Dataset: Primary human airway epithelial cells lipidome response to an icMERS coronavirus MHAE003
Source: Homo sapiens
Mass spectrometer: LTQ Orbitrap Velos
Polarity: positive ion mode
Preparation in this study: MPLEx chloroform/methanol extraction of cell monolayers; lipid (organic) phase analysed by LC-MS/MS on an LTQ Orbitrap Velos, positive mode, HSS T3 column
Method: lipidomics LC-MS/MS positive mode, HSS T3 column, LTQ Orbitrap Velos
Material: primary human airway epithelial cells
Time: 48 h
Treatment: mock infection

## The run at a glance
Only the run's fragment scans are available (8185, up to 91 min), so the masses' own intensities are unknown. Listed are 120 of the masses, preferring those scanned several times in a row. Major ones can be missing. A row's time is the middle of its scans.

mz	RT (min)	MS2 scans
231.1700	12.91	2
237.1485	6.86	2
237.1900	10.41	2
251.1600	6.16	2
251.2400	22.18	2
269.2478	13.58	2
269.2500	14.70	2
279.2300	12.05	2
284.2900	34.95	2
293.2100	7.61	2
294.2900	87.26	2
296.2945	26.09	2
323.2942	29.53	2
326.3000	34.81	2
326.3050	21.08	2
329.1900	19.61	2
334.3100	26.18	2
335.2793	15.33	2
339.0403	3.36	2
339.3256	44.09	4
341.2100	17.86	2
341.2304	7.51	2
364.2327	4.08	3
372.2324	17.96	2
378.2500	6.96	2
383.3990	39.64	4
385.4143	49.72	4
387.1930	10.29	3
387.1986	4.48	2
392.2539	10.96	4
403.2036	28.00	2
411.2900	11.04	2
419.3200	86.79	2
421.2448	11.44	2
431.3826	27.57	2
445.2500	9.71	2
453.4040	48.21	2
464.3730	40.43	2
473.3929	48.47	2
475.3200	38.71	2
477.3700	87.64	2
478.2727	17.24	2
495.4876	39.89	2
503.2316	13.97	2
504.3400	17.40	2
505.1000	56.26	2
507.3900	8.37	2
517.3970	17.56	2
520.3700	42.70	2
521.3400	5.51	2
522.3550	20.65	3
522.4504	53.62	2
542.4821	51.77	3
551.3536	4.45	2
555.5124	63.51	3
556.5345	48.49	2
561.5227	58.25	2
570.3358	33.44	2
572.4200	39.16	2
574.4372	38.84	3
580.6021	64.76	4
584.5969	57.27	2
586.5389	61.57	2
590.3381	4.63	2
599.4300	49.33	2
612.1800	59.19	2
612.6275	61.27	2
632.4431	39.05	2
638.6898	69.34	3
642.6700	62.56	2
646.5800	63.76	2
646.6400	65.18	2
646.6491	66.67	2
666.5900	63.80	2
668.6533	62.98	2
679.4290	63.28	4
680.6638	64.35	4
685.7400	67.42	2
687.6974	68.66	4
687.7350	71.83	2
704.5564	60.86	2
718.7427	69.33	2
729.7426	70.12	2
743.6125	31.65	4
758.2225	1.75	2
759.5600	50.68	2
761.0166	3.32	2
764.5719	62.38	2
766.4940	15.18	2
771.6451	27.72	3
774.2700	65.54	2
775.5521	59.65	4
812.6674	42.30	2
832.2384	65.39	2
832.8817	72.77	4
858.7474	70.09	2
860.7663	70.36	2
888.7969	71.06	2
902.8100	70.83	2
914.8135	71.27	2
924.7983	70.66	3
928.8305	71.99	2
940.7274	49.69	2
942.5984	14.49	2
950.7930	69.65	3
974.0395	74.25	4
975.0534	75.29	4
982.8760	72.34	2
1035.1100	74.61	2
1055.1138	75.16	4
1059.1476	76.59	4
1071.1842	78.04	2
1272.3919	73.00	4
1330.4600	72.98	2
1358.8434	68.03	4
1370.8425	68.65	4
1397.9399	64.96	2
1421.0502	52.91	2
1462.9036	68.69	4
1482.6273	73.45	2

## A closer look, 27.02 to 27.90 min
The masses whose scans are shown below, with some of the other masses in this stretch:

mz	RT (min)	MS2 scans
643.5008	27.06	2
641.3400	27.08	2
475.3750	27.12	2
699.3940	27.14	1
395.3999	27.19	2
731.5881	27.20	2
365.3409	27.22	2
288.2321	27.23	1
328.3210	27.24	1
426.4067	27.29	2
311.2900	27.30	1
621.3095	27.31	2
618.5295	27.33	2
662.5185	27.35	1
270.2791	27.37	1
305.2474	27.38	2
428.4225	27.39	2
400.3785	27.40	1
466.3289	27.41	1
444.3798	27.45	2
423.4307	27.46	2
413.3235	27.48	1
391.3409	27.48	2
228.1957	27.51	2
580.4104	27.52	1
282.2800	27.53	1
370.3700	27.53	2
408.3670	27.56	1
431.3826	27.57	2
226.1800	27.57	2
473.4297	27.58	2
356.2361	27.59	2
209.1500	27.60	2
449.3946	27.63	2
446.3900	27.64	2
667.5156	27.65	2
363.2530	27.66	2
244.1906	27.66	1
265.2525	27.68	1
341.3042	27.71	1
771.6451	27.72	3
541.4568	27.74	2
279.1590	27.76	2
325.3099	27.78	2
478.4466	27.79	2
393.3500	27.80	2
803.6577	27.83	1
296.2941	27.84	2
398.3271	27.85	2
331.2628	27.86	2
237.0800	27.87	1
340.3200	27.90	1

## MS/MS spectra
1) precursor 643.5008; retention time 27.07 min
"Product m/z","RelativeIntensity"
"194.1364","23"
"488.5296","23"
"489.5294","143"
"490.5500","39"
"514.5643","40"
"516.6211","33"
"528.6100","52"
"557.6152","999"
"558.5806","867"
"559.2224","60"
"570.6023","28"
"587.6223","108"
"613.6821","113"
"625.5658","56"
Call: Reads as inorganic or metal-containing ion. A better scan would help confirm this.

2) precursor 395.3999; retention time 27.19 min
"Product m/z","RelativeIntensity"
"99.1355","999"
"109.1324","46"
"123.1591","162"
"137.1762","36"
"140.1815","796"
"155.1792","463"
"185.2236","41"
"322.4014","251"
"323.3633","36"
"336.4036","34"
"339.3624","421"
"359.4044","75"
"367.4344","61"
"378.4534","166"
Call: Best ion formula, uncertain: C25H51N2O+. A better scan would help confirm this. Some main peaks are unassigned, so the spectrum may be mixed.

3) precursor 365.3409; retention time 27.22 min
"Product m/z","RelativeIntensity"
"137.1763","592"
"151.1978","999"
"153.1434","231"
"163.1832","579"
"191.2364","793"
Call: Composition C24H45O2+; not identified further. A better scan would help confirm this. Some main peaks are unassigned, so the spectrum may be mixed.

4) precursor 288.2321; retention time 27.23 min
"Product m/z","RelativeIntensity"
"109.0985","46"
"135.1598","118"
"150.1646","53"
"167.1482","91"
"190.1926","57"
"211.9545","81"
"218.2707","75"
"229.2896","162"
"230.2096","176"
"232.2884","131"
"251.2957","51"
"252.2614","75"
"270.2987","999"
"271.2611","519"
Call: Best ion formula, uncertain: C19H30NO+. A better scan would help confirm this. Some main peaks are unassigned, so the spectrum may be mixed.

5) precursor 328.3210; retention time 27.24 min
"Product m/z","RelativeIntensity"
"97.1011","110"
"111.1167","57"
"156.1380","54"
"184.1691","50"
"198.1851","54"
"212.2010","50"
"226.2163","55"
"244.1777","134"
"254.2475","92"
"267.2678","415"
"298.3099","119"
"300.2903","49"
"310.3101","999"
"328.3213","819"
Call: Tentatively NAE 18:0, CCCCCCCCCCCCCCCCCC(=O)NCCO or a related isomer (C20H41NO2, [M+H]+).
Structure candidates for C20H41NO2 [M+H]+, most likely first: NAE 18:0, CCCCCCCCCCCCCCCCCC(=O)NCCO 0.35 | N-(hydroxymethyl)-N-methyloctadecanamide, CCCCCCCCCCCCCCCCCC(=O)N(C)CO 0.07 | other 0.58
Annotated peaks: 97.1011 = C7H13+ | 111.1167 = C8H15+ | 156.1380 = C9H18NO+ | 184.1691 = C11H22NO+ | 198.1851 = C12H24NO+ | 212.2010 = C13H26NO+ | 226.2163 = C14H28NO+ | 254.2475 = C16H32NO+ | 267.2678 = C18H35O+ | 298.3099 = C19H40NO+ | 300.2903 = C18H38NO2+ | 310.3101 = C20H40NO+ | 328.3213 = precursor

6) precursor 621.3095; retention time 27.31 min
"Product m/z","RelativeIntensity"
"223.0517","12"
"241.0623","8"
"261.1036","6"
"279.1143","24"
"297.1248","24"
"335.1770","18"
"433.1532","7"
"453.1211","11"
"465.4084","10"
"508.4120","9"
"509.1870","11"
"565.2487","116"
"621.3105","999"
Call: Best ion formula, uncertain: C33H51O7P2+.
Structure candidates for C33H50O7P2 [M+H]+, most likely first: CC(C)(C)c1ccc(OP2OCC3(CO2)COP(=O)(Oc2ccc(C(C)(C)C)cc2C(C)(C)C)OC3)c(C(C)(C)C)c1 0.11 | CC(C)(C)c1ccc(OP2(=O)OCC3(CO2)COP(=O)(c2ccc(C(C)(C)C)cc2C(C)(C)C)OC3)c(C(C)(C)C)c1 (in silico) 0.03 | other 0.86
Annotated peaks: 223.0517 = C11H12O3P+ | 241.0623 = C11H14O4P+ | 279.1143 = C15H20O3P+ | 297.1248 = C15H22O4P+ | 335.1770 = C19H28O3P+ | 433.1532 = C19H31O7P2+ | 453.1211 = C21H27O7P2+ | 509.1870 = C25H35O7P2+ | 565.2487 = C29H43O7P2+ | 621.3105 = precursor

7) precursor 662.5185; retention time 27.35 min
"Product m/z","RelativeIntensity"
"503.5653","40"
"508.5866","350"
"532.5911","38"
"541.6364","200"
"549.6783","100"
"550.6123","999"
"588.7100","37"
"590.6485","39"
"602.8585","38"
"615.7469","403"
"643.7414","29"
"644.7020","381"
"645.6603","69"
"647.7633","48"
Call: Reads as inorganic or metal-containing ion. A better scan would help confirm this.

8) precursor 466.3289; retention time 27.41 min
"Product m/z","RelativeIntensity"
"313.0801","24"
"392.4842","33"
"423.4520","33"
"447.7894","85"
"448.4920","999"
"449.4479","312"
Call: Best ion formula, uncertain: C23H49NO6P+. A better scan would help confirm this. Some main peaks are unassigned, so the spectrum may be mixed.

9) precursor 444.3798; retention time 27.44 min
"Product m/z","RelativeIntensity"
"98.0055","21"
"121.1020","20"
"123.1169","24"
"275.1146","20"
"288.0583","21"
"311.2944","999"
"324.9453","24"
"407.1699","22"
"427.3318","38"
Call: Candidate ion formulas, none certain: C24H50N3O4+, score 0.25; C29H50NO2+, score 0.17. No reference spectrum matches.

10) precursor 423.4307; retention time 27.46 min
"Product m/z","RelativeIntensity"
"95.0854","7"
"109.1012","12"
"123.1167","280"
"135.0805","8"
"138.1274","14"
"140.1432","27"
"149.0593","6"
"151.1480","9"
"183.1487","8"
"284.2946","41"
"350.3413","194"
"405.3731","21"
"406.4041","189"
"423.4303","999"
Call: Tentatively N-(2,2,6,6-tetramethylpiperidin-4-yl)octadecanamide, CCCCCCCCCCCCCCCCCC(=O)NC1CC(C)(C)NC(C)(C)C1 or a related isomer (C27H54N2O, [M+H]+). Likely class: Fatty Acyls.
Structure candidates for C27H54N2O [M+H]+, most likely first: N-(2,2,6,6-tetramethylpiperidin-4-yl)octadecanamide, CCCCCCCCCCCCCCCCCC(=O)NC1CC(C)(C)NC(C)(C)C1 0.36 | other 0.64
Annotated peaks: 109.1012 = C8H13+ | 123.1167 = C9H15+ | 138.1274 = C9H16N+ | 140.1432 = C9H18N+ | 284.2946 = C18H38NO+ | 350.3413 = C23H44NO+ | 406.4041 = C27H52NO+ | 423.4303 = precursor

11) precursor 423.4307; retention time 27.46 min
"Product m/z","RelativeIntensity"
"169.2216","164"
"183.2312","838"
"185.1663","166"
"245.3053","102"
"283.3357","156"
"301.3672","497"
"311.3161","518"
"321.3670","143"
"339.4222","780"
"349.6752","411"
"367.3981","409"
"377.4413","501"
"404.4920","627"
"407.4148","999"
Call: Composition C27H55N2O+; not identified further. A better scan would help confirm this. Some main peaks are unassigned, so the spectrum may be mixed.

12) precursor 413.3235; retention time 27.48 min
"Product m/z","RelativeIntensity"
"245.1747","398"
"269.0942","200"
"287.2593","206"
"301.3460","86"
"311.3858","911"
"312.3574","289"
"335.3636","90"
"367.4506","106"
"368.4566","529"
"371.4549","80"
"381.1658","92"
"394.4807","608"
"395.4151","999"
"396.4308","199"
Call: Composition C22H46NaO5+; not identified further. This ion alone may not settle the call.

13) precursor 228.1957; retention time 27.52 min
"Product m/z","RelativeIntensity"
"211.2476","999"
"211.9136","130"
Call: Composition C13H26NO2+; not identified further. Some main peaks are unassigned, so the spectrum may be mixed.

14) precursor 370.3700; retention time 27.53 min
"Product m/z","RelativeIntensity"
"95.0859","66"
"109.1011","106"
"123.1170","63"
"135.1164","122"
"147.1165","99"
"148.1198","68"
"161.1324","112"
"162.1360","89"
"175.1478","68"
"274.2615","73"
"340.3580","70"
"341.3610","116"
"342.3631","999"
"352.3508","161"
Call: By mass alone: 161.1324 C12H17+, 147.1165 C11H15+, 135.1164 C10H15+, 123.1170 C9H15+, 109.1011 C8H13+, 95.0859 C7H11+. Formula: undetermined. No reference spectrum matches.

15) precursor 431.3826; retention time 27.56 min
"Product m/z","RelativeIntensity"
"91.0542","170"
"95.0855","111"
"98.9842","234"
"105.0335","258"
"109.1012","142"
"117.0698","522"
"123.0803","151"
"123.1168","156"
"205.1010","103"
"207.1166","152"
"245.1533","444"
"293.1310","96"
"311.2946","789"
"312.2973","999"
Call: By mass alone: 123.1168 C9H15+, 117.0698 C9H9+, 109.1012 C8H13+, 95.0855 C7H11+, 91.0542 C7H7+. Formula: undetermined. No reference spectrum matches.

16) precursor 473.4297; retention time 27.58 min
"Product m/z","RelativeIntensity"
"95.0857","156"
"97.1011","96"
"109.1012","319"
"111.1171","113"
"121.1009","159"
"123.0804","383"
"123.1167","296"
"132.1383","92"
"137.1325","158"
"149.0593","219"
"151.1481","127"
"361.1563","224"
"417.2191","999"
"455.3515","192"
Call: By mass alone: 151.1481 C11H19+, 137.1325 C10H17+, 132.1383 C7H18NO+, 123.1167 C9H15+, 121.1009 C9H13+, 111.1171 C8H15+, 109.1012 C8H13+, 97.1011 C7H13+, 95.0857 C7H11+. Formula: undetermined. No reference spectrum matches.

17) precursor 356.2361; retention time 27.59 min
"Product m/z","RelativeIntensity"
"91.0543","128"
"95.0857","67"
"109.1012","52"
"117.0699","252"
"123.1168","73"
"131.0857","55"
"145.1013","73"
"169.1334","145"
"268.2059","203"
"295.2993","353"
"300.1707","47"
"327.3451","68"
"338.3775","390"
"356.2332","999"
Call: By mass alone: 145.1013 C11H13+, 131.0857 C10H11+, 123.1168 C9H15+, 117.0699 C9H9+, 109.1012 C8H13+, 95.0857 C7H11+, 91.0543 C7H7+. Formula: undetermined. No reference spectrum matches.

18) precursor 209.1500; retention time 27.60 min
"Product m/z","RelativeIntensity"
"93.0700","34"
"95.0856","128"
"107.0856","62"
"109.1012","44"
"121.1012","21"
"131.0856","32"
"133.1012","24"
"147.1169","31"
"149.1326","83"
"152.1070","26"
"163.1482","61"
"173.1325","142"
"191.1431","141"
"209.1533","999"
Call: Formula: undetermined. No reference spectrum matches.

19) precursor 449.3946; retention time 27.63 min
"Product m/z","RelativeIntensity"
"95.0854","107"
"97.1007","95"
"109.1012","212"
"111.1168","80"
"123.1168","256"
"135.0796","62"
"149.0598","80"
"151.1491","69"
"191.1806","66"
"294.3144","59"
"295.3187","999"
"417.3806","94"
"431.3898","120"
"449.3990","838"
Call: By mass alone: 151.1491 C11H19+, 123.1168 C9H15+, 111.1168 C8H15+, 109.1012 C8H13+, 97.1007 C7H13+, 95.0854 C7H11+. Formula: undetermined. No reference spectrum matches.

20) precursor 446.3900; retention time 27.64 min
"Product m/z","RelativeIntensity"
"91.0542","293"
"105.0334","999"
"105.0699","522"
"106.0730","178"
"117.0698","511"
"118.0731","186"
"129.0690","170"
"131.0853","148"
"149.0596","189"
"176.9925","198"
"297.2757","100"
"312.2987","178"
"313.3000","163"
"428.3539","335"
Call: By mass alone: 131.0853 C10H11+, 117.0698 C9H9+, 105.0699 C8H9+, 91.0542 C7H7+. Formula: undetermined. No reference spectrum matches.

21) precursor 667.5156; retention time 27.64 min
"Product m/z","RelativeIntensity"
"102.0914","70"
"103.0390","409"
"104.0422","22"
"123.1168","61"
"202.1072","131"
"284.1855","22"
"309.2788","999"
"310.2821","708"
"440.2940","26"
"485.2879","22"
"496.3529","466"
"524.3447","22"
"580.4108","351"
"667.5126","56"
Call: Reads as inorganic or metal-containing ion. A better scan would help confirm this.

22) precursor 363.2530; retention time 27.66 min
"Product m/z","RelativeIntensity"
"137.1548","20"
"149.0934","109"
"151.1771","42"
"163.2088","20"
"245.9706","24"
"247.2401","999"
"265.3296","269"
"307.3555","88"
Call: Composition C22H35O4+; not identified further. A better scan would help confirm this.

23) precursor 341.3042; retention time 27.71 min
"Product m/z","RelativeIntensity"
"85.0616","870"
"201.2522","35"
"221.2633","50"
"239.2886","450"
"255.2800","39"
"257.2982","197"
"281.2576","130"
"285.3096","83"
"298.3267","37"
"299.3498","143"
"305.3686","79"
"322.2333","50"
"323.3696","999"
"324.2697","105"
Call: Composition C21H41O3+; not identified further. A better scan would help confirm this. Some main peaks are unassigned, so the spectrum may be mixed.

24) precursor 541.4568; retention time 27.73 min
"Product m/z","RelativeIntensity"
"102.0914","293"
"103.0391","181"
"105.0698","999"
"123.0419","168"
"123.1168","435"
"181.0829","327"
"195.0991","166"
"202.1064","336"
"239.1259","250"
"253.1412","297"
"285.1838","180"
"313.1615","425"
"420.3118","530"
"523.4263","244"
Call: By mass alone: 123.1168 C9H15+, 105.0698 C8H9+, 103.0391 C4H7O3+. Formula: undetermined. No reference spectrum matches.

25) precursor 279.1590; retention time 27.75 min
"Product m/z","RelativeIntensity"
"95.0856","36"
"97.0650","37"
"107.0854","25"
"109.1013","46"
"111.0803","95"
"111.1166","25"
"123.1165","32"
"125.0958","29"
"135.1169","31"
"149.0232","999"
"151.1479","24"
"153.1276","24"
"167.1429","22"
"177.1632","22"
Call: Likely formula C16H22O4 ([M+H]+, ion C16H23O4+). Likely class: Benzene and substituted derivatives.
Annotated peaks: 109.1013 = C8H13+ | 111.0803 = C7H11O+ | 149.0232 = C8H5O3+

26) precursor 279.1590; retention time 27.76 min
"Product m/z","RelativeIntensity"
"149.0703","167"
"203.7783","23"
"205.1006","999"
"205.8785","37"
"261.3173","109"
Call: Best ion formula, uncertain: C16H23O4+. A better scan would help confirm this.

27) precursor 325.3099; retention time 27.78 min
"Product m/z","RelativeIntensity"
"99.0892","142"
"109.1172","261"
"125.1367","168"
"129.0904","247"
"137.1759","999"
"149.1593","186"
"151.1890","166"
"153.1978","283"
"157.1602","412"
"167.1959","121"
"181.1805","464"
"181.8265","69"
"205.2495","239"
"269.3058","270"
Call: Composition C21H41O2+; not identified further. A better scan would help confirm this. Some main peaks are unassigned, so the spectrum may be mixed.

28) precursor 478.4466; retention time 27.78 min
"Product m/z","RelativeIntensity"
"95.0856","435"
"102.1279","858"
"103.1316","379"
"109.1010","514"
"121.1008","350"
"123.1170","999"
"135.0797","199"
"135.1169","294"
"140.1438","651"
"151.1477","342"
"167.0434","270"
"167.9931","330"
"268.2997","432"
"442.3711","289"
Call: By mass alone: 151.1477 C11H19+, 140.1438 C9H18N+, 135.1169 C10H15+, 123.1170 C9H15+, 121.1008 C9H13+, 109.1010 C8H13+, 102.1279 C6H16N+, 95.0856 C7H11+. Formula: undetermined. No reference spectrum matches.

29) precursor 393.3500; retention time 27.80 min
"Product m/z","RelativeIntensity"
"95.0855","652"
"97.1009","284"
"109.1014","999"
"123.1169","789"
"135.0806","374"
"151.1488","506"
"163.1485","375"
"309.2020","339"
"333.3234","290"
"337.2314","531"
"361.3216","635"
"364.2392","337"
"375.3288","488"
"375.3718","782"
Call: By mass alone: 163.1485 C12H19+, 151.1488 C11H19+, 123.1169 C9H15+, 109.1014 C8H13+, 97.1009 C7H13+, 95.0855 C7H11+. Formula: undetermined. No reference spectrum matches.

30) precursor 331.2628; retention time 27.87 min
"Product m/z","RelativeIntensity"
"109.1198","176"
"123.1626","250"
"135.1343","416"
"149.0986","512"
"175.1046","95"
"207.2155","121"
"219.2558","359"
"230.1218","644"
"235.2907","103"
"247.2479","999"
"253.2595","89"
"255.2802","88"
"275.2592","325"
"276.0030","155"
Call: Composition C22H35O2+; not identified further. A better scan would help confirm this. Some main peaks are unassigned, so the spectrum may be mixed.

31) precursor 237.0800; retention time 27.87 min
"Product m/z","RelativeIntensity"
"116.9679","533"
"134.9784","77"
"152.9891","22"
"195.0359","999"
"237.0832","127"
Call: Reads as inorganic or metal-containing ion.

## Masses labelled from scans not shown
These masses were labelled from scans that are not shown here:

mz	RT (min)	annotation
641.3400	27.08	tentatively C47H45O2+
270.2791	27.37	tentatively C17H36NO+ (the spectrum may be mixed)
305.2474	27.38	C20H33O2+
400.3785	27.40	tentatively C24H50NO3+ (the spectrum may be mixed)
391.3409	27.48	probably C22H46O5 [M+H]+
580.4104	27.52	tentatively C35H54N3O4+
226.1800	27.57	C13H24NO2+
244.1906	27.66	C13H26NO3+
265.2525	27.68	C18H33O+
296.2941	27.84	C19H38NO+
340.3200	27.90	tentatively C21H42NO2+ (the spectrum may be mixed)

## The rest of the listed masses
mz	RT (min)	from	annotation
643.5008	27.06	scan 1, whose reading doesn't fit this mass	unassigned
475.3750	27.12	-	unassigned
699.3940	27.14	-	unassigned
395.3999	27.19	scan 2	tentatively C25H51N2O+ (the spectrum may be mixed)
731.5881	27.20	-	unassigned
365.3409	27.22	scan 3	probably C24H45O2+ (the spectrum may be mixed)
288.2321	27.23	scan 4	tentatively C19H30NO+ (the spectrum may be mixed)
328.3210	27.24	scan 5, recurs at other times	tentatively NAE 18:0 or an isomer, C20H41NO2 [M+H]+ (perhaps background, or a peak's tail)
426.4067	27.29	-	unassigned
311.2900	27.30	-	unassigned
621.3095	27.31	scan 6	tentatively C33H51O7P2+
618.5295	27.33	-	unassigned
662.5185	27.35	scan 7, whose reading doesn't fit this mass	unassigned
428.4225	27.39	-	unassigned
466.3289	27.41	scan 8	tentatively C23H49NO6P+ (the spectrum may be mixed)
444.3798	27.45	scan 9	unassigned
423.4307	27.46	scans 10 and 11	tentatively N-(2,2,6,6-tetramethylpiperidin-4-yl)octadecanamide or an isomer, C27H54N2O [M+H]+, usually a lab contaminant
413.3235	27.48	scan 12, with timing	probably [M+Na]+ of the molecule that gives 391.3409 (C22H46O5)
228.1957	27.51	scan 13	probably C13H26NO2+ (the spectrum may be mixed)
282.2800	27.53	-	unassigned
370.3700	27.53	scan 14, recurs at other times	unassigned (perhaps background, or a peak's tail)
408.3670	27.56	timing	probably [M+NH4]+ of the molecule that gives 391.3409 (C22H46O5)
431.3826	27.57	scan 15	unassigned
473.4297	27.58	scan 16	unassigned
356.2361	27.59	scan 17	unassigned
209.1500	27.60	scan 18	unassigned
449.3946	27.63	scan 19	unassigned
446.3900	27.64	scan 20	unassigned
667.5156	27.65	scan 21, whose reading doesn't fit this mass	unassigned
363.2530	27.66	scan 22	probably C22H35O4+
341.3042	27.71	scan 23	probably C21H41O3+ (the spectrum may be mixed)
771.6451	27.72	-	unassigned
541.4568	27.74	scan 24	unassigned
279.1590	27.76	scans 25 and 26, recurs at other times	probably C16H22O4 [M+H]+ (perhaps background, or a peak's tail)
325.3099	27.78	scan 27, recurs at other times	probably C21H41O2+ (the spectrum may be mixed) (perhaps background, or a peak's tail)
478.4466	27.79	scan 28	unassigned
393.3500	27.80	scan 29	unassigned
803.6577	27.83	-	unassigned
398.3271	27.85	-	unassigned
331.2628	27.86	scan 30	probably C22H35O2+ (the spectrum may be mixed)
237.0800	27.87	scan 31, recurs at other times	probably an inorganic or metal-containing ion (perhaps background, or a peak's tail)

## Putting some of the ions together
- At 27.48 min, 3 masses probably come from one molecule, C22H46O5: 391.3409 [M+H]+, 413.3235 [M+Na]+ and 408.3670 [M+NH4]+.